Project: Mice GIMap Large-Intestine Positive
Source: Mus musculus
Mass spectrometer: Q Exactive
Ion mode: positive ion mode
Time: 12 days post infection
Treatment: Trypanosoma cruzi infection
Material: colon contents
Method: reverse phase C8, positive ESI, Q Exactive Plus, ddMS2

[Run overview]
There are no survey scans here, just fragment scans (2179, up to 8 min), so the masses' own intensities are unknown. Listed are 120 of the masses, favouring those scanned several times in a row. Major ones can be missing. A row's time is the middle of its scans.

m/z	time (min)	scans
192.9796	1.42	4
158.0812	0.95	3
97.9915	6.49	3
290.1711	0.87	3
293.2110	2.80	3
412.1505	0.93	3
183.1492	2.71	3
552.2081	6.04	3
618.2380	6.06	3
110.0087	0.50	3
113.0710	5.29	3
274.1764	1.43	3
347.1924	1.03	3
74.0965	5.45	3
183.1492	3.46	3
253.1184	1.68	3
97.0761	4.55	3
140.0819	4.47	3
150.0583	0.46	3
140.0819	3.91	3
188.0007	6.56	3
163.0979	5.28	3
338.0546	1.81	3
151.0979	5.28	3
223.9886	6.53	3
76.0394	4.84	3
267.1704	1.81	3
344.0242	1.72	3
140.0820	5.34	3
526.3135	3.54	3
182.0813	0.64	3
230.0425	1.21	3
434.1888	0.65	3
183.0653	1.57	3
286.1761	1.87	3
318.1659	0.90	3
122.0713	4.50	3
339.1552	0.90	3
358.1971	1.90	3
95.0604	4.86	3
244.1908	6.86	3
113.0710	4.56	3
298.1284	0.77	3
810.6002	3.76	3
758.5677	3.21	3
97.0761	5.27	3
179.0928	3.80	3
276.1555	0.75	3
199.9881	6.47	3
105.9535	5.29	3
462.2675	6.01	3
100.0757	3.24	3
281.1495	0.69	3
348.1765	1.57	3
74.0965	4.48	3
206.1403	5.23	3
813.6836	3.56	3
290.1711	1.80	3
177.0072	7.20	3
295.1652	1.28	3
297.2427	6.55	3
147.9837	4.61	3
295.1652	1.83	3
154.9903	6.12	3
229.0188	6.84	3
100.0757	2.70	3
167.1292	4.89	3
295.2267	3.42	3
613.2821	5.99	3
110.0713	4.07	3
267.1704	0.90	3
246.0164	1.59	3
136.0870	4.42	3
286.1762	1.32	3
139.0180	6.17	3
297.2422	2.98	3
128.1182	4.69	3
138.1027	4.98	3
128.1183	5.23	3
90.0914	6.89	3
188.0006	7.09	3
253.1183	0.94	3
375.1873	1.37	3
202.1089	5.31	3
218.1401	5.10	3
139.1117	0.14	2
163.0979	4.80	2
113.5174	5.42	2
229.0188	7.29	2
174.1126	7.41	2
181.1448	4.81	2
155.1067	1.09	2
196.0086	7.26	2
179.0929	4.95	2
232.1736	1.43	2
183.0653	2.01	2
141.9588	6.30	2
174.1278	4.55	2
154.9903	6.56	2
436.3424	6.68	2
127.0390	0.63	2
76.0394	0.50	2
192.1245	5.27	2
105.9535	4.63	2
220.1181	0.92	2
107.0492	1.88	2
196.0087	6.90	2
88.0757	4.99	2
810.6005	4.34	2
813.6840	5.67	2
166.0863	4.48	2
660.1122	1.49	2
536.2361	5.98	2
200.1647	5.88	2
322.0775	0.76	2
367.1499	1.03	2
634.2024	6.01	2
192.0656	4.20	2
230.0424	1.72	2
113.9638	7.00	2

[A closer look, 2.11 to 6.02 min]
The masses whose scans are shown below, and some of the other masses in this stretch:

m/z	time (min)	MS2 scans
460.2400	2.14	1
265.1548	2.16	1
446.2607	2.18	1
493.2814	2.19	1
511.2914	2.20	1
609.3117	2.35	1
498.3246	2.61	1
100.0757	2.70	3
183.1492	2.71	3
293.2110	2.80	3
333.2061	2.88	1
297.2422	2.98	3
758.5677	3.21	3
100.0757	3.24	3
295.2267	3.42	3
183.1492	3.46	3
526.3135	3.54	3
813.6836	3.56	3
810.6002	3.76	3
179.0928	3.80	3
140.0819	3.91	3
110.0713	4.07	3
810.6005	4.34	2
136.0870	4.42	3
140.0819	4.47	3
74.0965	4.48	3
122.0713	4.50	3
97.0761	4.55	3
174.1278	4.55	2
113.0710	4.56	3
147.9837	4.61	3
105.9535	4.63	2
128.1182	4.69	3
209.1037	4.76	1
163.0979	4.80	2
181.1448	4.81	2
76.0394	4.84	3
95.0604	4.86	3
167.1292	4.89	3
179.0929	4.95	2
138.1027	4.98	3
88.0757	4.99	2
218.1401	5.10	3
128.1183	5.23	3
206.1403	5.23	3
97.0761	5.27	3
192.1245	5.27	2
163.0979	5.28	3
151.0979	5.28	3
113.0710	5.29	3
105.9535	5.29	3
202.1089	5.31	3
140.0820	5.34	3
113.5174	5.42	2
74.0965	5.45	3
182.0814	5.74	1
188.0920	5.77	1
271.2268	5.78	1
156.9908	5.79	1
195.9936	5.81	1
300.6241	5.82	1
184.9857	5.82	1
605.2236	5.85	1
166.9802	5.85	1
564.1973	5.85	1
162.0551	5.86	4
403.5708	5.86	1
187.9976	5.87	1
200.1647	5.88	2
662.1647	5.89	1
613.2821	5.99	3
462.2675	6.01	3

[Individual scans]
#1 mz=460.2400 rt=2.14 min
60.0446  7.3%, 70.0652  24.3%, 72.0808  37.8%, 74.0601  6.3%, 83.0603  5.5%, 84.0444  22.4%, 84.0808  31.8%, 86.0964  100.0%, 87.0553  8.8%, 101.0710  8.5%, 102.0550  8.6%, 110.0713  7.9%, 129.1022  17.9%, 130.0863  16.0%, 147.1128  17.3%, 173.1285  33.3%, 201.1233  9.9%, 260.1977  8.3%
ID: Ion C19H34N5O8+, likely [M+H]+ of C19H33N5O8; structure open.
Peak assignments:
  60.0446: C2H6NO+
  70.0652: C4H8N+
  72.0808: C4H10N+
  74.0601: C3H8NO+
  83.0603: C4H7N2+
  84.0444: C4H6NO+
  84.0808: C5H10N+
  86.0964: C5H12N+
  87.0553: C3H7N2O+
  101.0710: C4H9N2O+
  102.0550: C4H8NO2+
  110.0713: C5H8N3+
  129.1022: C6H13N2O+
  130.0863: C6H12NO2+
  147.1128: C6H15N2O2+
  173.1285: C8H17N2O2+
  201.1233: C9H17N2O3+
  260.1977: C12H26N3O3+

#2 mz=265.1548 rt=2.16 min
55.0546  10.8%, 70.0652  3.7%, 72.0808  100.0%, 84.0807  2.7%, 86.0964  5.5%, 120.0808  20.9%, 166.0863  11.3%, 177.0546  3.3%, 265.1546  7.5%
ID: Likely Valylphenylalanine, CC(C)C(N)C(=O)NC(Cc1ccccc1)C(=O)O or a close isomer (C14H20N2O3, [M+H]+). Likely class: Carboxylic acids and derivatives.
Peak assignments:
  55.0546: C4H7+
  72.0808: C4H10N+
  86.0964: C5H12N+
  120.0808: C8H10N+
  166.0863: C9H12NO2+ (C5H9NO lost)
  265.1546: precursor
Possible structures for C14H20N2O3 [M+H]+ (probability):
  Valylphenylalanine, CC(C)C(N)C(=O)NC(Cc1ccccc1)C(=O)O, p=38%
  something else, p=62%

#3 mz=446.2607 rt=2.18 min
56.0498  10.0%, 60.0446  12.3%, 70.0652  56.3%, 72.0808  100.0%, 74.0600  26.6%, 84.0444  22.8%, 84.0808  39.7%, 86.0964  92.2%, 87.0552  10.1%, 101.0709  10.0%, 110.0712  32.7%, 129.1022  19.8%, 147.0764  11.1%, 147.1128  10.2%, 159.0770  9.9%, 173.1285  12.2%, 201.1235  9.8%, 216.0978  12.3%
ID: Ion C19H36N5O7+, likely [M+H]+ of C19H35N5O7; structure open. A better scan would help confirm this.
Peak assignments:
  56.0498: C3H6N+
  60.0446: C2H6NO+
  70.0652: C4H8N+
  72.0808: C4H10N+
  74.0600: C3H8NO+
  84.0444: C4H6NO+
  84.0808: C5H10N+
  86.0964: C5H12N+
  87.0552: C3H7N2O+
  101.0709: C4H9N2O+
  110.0712: C5H8N3+
  129.1022: C6H13N2O+
  147.0764: C5H11N2O3+
  147.1128: C6H15N2O2+
  159.0770: C6H11N2O3+
  173.1285: C8H17N2O2+
  201.1235: C9H17N2O3+
  216.0978: C8H14N3O4+
Possible structures for C19H35N5O7 [M+H]+ (probability):
  CC(C)CC(NC(=O)C(CO)NC(=O)C(NC(=O)C(N)CCC(N)=O)C(C)C)C(=O)O (in silico), p=10%
  CCC(C)C(NC(=O)C(CO)NC(=O)C(NC(=O)C(N)CCC(N)=O)C(C)C)C(=O)O (in silico), p=4%
  something else, p=86%

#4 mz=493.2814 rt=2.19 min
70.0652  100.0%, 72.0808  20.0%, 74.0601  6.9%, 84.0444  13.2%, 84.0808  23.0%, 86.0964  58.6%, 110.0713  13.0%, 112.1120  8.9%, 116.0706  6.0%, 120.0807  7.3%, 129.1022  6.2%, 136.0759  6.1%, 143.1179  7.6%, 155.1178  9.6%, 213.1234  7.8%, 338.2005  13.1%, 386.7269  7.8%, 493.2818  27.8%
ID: Ion C28H37N4O4+, likely [M+H]+ of C28H36N4O4; structure open. A better scan would help confirm this.
Peak assignments:
  70.0652: C4H8N+
  72.0808: C4H10N+
  74.0601: C3H8NO+
  84.0444: C4H6NO+
  84.0808: C5H10N+
  86.0964: C5H12N+
  110.0713: C5H8N3+
  112.1120: C7H14N+
  116.0706: C5H10NO2+
  120.0807: C8H10N+
  129.1022: C6H13N2O+
  136.0759: C8H10NO+
  143.1179: C7H15N2O+
  155.1178: C8H15N2O+
  213.1234: C10H17N2O3+
  338.2005: C21H26N2O2+•
  493.2818: precursor

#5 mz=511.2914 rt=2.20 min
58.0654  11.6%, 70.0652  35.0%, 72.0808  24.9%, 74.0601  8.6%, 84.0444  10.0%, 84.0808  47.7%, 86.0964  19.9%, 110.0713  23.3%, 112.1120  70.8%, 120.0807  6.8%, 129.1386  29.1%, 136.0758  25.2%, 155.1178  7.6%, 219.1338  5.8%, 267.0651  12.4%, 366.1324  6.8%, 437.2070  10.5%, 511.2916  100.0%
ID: Tentative composition C28H39N4O5+. A better scan would help confirm this.
Peak assignments:
  58.0654: C3H8N+
  70.0652: C4H8N+
  72.0808: C4H10N+
  74.0601: C3H8NO+
  84.0444: C4H6NO+
  84.0808: C5H10N+
  86.0964: C5H12N+
  110.0713: C5H8N3+
  112.1120: C7H14N+
  120.0807: C8H10N+
  129.1386: C7H17N2+
  136.0758: C8H10NO+
  155.1178: C8H15N2O+
  219.1338: C9H19N2O4+
  267.0651: C16H11O4+
  437.2070: C25H29N2O5+ (C3H10N2 lost)
  511.2916: precursor

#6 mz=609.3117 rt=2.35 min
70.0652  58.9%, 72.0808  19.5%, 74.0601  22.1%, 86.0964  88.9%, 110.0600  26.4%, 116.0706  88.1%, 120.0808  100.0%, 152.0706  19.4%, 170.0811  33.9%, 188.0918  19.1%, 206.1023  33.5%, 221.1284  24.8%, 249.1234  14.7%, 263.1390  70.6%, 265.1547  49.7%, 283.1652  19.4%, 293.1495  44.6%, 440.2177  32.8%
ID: Ion C29H45N4O10+, likely [M+H]+ of C29H44N4O10; structure open.
Peak assignments:
  70.0652: C4H8N+
  72.0808: C4H10N+
  74.0601: C3H8NO+
  86.0964: C5H12N+
  110.0600: C6H8NO+
  116.0706: C5H10NO2+
  120.0808: C8H10N+
  152.0706: C8H10NO2+
  170.0811: C8H12NO3+
  188.0918: C8H14NO4+
  206.1023: C8H16NO5+
  221.1284: C12H17N2O2+
  249.1234: C13H17N2O3+
  263.1390: C14H19N2O3+
  265.1547: C14H21N2O3+
  283.1652: C14H23N2O4+
  293.1495: C15H21N2O4+
  440.2177: C26H32O6+•

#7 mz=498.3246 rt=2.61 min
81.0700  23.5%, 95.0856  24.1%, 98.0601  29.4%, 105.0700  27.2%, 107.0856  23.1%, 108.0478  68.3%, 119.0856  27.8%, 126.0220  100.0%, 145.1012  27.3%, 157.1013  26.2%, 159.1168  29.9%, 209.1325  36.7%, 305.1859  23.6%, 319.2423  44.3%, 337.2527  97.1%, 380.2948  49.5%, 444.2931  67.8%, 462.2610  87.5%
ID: [M+H]+ of C27H47NO5S, probably CC(CCC(=O)NCCS(C)=O)C1CCC2C3C(O)CC4CC(O)CCC4(C)C3CC(O)C12C. Likely class: Steroids and steroid derivatives.
Peak assignments:
  81.0700: C6H9+
  95.0856: C7H11+
  98.0601: C5H8NO+
  105.0700: C8H9+
  107.0856: C8H11+
  108.0478: C3H10NOS+
  119.0856: C9H11+
  126.0220: C2H8NO3S+
  145.1012: C11H13+
  157.1013: C12H13+
  159.1168: C12H15+
  209.1325: C16H17+
  319.2423: C24H31+
  337.2527: C24H33O+
  380.2948: C26H38NO+
  444.2931: C27H42NO2S+ (3 H2O lost)
Possible structures for C27H47NO5S [M+H]+ (probability):
  CC(CCC(=O)NCCS(C)=O)C1CCC2C3C(O)CC4CC(O)CCC4(C)C3CC(O)C12C, p=71%
  something else, p=29%

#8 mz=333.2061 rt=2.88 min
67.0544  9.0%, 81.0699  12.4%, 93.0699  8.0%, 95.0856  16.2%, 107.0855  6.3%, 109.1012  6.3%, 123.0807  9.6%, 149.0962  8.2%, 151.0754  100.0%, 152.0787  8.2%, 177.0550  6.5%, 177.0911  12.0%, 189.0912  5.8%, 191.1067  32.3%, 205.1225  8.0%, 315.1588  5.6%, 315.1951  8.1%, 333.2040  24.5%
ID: [M+H]+ of C20H28O4; a weak lead is 7'-carboxy-gamma-tocotrienol, CC(=CCCC1(C)CCc2cc(O)c(C)c(C)c2O1)CCC(=O)O or something close to it.
Peak assignments:
  67.0544: C5H7+
  81.0699: C6H9+
  93.0699: C7H9+
  95.0856: C7H11+
  107.0855: C8H11+
  109.1012: C8H13+
  123.0807: C8H11O+
  149.0962: C10H13O+
  151.0754: C9H11O2+
  177.0550: C10H9O3+
  177.0911: C11H13O2+
  189.0912: C12H13O2+
  191.1067: C12H15O2+
  205.1225: C13H17O2+
  315.1951: C20H27O3+ (H2O lost)
  333.2040: precursor
Possible structures for C20H28O4 [M+H]+ (probability):
  7'-carboxy-gamma-tocotrienol, CC(=CCCC1(C)CCc2cc(O)c(C)c(C)c2O1)CCC(=O)O, p=41%
  CCOC(=O)C(C)=CCCC1(C)CCc2cc(O)c(C)c(C)c2O1, p=7%
  something else, p=52%

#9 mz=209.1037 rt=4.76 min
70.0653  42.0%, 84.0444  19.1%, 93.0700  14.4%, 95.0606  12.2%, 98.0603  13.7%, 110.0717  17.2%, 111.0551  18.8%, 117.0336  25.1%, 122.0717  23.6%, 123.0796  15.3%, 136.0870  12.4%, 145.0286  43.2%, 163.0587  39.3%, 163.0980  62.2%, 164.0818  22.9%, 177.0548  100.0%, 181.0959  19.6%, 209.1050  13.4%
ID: The ion is C9H13N4O2+.
Peak assignments:
  70.0653: C4H8N+
  84.0444: C4H6NO+
  93.0700: C7H9+
  95.0606: C5H7N2+
  98.0603: C5H8NO+
  110.0717: C5H8N3+ (C4H5NO2 lost)
  111.0551: C5H7N2O+ (C4H6N2O lost)
  122.0717: C6H8N3+ (C3H5NO2 lost)
  136.0870: C7H10N3+ (C2H3NO2 lost)
  163.0980: C8H11N4+ (CH2O2 lost)
  164.0818: C8H10N3O+ (CH3NO lost)
  209.1050: precursor

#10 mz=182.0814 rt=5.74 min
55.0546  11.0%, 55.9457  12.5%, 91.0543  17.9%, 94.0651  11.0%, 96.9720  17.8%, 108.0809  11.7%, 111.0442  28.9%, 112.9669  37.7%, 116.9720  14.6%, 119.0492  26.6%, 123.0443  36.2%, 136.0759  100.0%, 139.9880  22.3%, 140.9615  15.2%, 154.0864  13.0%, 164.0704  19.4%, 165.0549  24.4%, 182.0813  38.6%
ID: Ion C9H12NO3+, likely [M+H]+ of C9H11NO3; structure open.
Peak assignments:
  55.0546: C4H7+
  91.0543: C7H7+ (C2H5NO3 lost)
  94.0651: C6H8N+ (C3H4O3 lost)
  108.0809: C7H10N+ (C2H2O3 lost)
  111.0442: C6H7O2+ (C3H5NO lost)
  119.0492: C8H7O+ (CH5NO2 lost)
  123.0443: C7H7O2+ (C2H5NO lost)
  136.0759: C8H10NO+ (CH2O2 lost)
  154.0864: C8H12NO2+ (CO lost)
  164.0704: C9H10NO2+ (H2O lost)
  165.0549: C9H9O3+ (NH3 lost)
  182.0813: precursor
Possible structures for C9H11NO3 [M+H]+ (probability):
  Tyrosine, NC(Cc1ccc(O)cc1)C(=O)O, p=11%
  something else, p=89%

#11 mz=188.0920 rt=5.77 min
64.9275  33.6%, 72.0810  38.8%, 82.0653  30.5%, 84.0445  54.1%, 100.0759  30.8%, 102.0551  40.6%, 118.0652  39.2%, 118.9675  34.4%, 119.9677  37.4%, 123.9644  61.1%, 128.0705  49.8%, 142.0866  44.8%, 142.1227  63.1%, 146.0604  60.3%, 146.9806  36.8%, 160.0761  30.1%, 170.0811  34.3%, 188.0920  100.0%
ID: Tentative composition C8H14NO4+.

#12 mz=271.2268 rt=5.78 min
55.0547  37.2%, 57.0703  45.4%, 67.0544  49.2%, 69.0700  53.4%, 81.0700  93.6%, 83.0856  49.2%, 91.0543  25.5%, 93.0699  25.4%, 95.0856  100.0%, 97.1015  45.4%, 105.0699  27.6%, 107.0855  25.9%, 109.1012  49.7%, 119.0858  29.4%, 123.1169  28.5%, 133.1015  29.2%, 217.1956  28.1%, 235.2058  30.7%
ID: Mass differences fit 2 H2O to 235.2058, 3 H2O to 217.1956. Low-mass fragments fit 123.1169 C9H15+, 109.1012 C8H13+, 97.1015 C7H13+, 95.0856 C7H11+, 83.0856 C6H11+, 81.0700 C6H9+, 69.0700 C5H9+, 67.0544 C5H7+, 57.0703 C4H9+, 55.0547 C4H7+.

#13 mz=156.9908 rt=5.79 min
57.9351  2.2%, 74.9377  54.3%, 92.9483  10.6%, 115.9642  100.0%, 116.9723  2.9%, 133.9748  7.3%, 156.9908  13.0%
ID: Reads as inorganic or metal-containing ion.

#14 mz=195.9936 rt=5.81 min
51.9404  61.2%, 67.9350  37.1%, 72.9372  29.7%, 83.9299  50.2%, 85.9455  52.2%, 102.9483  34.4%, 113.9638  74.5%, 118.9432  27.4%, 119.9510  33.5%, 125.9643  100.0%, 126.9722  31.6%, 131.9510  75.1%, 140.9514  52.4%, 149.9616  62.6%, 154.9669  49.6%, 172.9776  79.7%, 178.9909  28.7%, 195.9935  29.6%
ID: Reads as inorganic or metal-containing ion.

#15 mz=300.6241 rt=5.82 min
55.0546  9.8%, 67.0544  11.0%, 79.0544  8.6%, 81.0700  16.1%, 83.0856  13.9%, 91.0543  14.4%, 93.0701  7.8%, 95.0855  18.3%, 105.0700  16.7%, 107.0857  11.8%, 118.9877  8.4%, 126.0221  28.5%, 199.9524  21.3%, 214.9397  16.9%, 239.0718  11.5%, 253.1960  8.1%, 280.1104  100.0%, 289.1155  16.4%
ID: Low-mass fragments fit 95.0855 C7H11+, 93.0701 C7H9+, 91.0543 C7H7+, 83.0856 C6H11+, 81.0700 C6H9+, 79.0544 C6H7+, 67.0544 C5H7+, 55.0546 C4H7+.

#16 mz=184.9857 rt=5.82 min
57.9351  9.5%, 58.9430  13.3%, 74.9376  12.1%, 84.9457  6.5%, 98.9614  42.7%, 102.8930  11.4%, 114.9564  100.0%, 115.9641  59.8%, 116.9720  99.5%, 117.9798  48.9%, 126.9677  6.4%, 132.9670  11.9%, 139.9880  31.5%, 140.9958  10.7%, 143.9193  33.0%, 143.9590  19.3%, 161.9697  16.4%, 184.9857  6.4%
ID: Reads as inorganic or metal-containing ion.

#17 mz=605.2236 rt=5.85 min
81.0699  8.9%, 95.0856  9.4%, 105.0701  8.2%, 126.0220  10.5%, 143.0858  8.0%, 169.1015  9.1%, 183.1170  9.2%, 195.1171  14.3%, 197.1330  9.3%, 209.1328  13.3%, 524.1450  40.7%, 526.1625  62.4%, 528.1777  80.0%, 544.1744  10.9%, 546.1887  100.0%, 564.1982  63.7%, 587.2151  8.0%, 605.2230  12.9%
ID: Low-mass fragments fit 169.1015 C13H13+, 143.0858 C11H11+, 105.0701 C8H9+, 95.0856 C7H11+, 81.0699 C6H9+. Candidate ion formulas, none certain: C31H33N4O9+, score 0.15.

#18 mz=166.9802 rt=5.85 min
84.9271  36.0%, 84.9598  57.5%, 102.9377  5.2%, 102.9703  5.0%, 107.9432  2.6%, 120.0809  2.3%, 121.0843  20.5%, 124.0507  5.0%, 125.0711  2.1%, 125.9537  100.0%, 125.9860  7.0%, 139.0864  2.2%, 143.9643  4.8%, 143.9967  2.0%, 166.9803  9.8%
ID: Reads as inorganic or metal-containing ion.

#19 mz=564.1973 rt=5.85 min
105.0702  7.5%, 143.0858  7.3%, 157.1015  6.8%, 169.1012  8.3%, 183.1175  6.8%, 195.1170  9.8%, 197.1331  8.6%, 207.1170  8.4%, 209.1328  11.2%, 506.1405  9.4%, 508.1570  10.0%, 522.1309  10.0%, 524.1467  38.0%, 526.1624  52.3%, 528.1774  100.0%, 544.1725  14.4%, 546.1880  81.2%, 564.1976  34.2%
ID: Mass differences fit H2O to 546.1880, 2 H2O to 528.1774. Candidate ion formulas, none certain: C27H35NO10P+, score 0.57; C29H30N3O9+, score 0.36. The first would be C27H34NO10P as [M+H]+. Assuming C27H35NO10P+: fragments: 546.1880 C27H33NO9P+, 528.1774 C27H31NO8P+, 209.1328 C16H17+, 207.1170 C16H15+, 197.1331 C15H17+, 195.1170 C15H15+, 183.1175 C14H15+, 169.1012 C13H13+, 157.1015 C12H13+, 143.0858 C11H11+, 105.0702 C8H9+.

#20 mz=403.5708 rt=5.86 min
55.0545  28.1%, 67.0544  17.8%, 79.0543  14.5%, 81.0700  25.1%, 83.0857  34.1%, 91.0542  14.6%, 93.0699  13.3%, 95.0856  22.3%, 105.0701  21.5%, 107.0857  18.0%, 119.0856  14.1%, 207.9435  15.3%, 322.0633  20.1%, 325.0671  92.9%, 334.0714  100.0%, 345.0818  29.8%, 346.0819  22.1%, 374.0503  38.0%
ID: Low-mass fragments fit 119.0856 C9H11+, 107.0857 C8H11+, 105.0701 C8H9+, 95.0856 C7H11+, 93.0699 C7H9+, 91.0542 C7H7+, 83.0857 C6H11+, 81.0700 C6H9+, 79.0543 C6H7+, 67.0544 C5H7+, 55.0545 C4H7+.

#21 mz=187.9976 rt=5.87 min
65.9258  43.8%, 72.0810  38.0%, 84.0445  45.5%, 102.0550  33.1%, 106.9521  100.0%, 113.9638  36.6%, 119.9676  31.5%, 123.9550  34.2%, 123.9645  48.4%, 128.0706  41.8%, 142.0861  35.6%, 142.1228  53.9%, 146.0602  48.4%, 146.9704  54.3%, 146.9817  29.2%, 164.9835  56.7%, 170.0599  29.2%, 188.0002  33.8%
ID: No confident match or formula.

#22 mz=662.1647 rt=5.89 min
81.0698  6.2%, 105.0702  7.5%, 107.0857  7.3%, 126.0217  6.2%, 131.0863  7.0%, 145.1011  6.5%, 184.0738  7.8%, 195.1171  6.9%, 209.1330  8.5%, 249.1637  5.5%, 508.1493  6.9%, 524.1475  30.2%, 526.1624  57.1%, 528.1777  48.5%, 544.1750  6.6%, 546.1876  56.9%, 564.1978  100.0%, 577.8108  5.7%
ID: Low-mass fragments fit 145.1011 C11H13+, 131.0863 C10H11+, 107.0857 C8H11+, 105.0702 C8H9+, 81.0698 C6H9+.

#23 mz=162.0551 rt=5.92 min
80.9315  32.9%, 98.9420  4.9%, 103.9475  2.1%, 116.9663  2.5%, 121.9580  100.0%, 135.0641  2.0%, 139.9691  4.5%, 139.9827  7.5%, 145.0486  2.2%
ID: The ion is C9H8NO2+. A better scan would help confirm this. Some main peaks are unassigned, so the spectrum may be mixed.

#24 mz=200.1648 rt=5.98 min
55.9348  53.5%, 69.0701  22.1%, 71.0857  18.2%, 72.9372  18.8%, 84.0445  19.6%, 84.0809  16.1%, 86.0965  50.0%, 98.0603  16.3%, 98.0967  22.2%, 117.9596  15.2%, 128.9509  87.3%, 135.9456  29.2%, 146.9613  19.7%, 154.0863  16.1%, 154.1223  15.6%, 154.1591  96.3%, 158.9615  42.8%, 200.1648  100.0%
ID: The ion is C11H22NO2+.

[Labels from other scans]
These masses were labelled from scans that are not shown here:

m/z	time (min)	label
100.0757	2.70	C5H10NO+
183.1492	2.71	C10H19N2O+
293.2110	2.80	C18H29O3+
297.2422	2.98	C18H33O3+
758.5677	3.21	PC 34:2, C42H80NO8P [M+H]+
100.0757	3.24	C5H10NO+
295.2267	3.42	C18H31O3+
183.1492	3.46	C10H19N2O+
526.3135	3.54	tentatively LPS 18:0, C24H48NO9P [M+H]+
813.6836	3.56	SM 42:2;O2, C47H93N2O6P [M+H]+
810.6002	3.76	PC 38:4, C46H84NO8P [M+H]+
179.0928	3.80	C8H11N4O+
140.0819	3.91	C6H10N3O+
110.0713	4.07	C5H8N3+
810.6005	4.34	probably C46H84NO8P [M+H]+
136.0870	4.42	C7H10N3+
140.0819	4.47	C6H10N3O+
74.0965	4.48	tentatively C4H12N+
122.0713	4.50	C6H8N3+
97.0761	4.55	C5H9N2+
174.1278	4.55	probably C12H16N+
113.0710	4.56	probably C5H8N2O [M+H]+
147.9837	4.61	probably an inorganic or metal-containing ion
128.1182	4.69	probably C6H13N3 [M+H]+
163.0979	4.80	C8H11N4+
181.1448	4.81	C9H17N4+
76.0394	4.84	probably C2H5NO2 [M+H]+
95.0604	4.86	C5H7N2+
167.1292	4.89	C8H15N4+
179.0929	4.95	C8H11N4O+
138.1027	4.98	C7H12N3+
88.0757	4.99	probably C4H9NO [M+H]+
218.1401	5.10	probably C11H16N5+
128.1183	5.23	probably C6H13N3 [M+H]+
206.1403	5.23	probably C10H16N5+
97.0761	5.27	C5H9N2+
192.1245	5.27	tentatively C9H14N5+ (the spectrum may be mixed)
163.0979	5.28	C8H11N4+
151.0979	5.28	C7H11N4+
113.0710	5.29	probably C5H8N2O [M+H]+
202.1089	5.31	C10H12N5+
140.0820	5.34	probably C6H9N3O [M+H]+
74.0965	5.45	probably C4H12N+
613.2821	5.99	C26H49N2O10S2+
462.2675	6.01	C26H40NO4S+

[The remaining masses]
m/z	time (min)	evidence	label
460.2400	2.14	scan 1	probably C19H33N5O8 [M+H]+
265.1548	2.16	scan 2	likely Valylphenylalanine or an isomer, C14H20N2O3 [M+H]+
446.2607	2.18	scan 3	probably C19H35N5O7 [M+H]+
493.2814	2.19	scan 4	probably C28H36N4O4 [M+H]+
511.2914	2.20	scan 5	tentatively C28H39N4O5+
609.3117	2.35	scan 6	probably C29H44N4O10 [M+H]+
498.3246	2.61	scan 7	likely CC(CCC(=O)NCCS(C)=O)C1CCC2C3C(O)CC4CC(O)CCC4(C)C3CC(O)C12C, C27H47NO5S [M+H]+
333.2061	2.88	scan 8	tentatively 7'-carboxy-gamma-tocotrienol or an isomer, C20H28O4 [M+H]+
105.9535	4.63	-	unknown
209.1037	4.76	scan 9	C9H13N4O2+
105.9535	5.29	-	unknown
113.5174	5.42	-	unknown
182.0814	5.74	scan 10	probably C9H11NO3 [M+H]+
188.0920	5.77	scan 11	tentatively C8H14NO4+
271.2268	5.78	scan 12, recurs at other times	unknown (perhaps background, or a peak's tail)
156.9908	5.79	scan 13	probably an inorganic or metal-containing ion
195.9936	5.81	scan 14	probably an inorganic or metal-containing ion
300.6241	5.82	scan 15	unknown
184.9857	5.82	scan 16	probably an inorganic or metal-containing ion
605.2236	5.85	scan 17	unknown
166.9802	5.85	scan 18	probably an inorganic or metal-containing ion
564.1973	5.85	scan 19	unknown
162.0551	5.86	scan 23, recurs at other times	probably C9H8NO2+ (the spectrum may be mixed) (perhaps background, or a peak's tail)
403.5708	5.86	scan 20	unknown
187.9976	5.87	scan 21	unknown
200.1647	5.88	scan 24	probably C11H22NO2+
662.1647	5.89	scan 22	unknown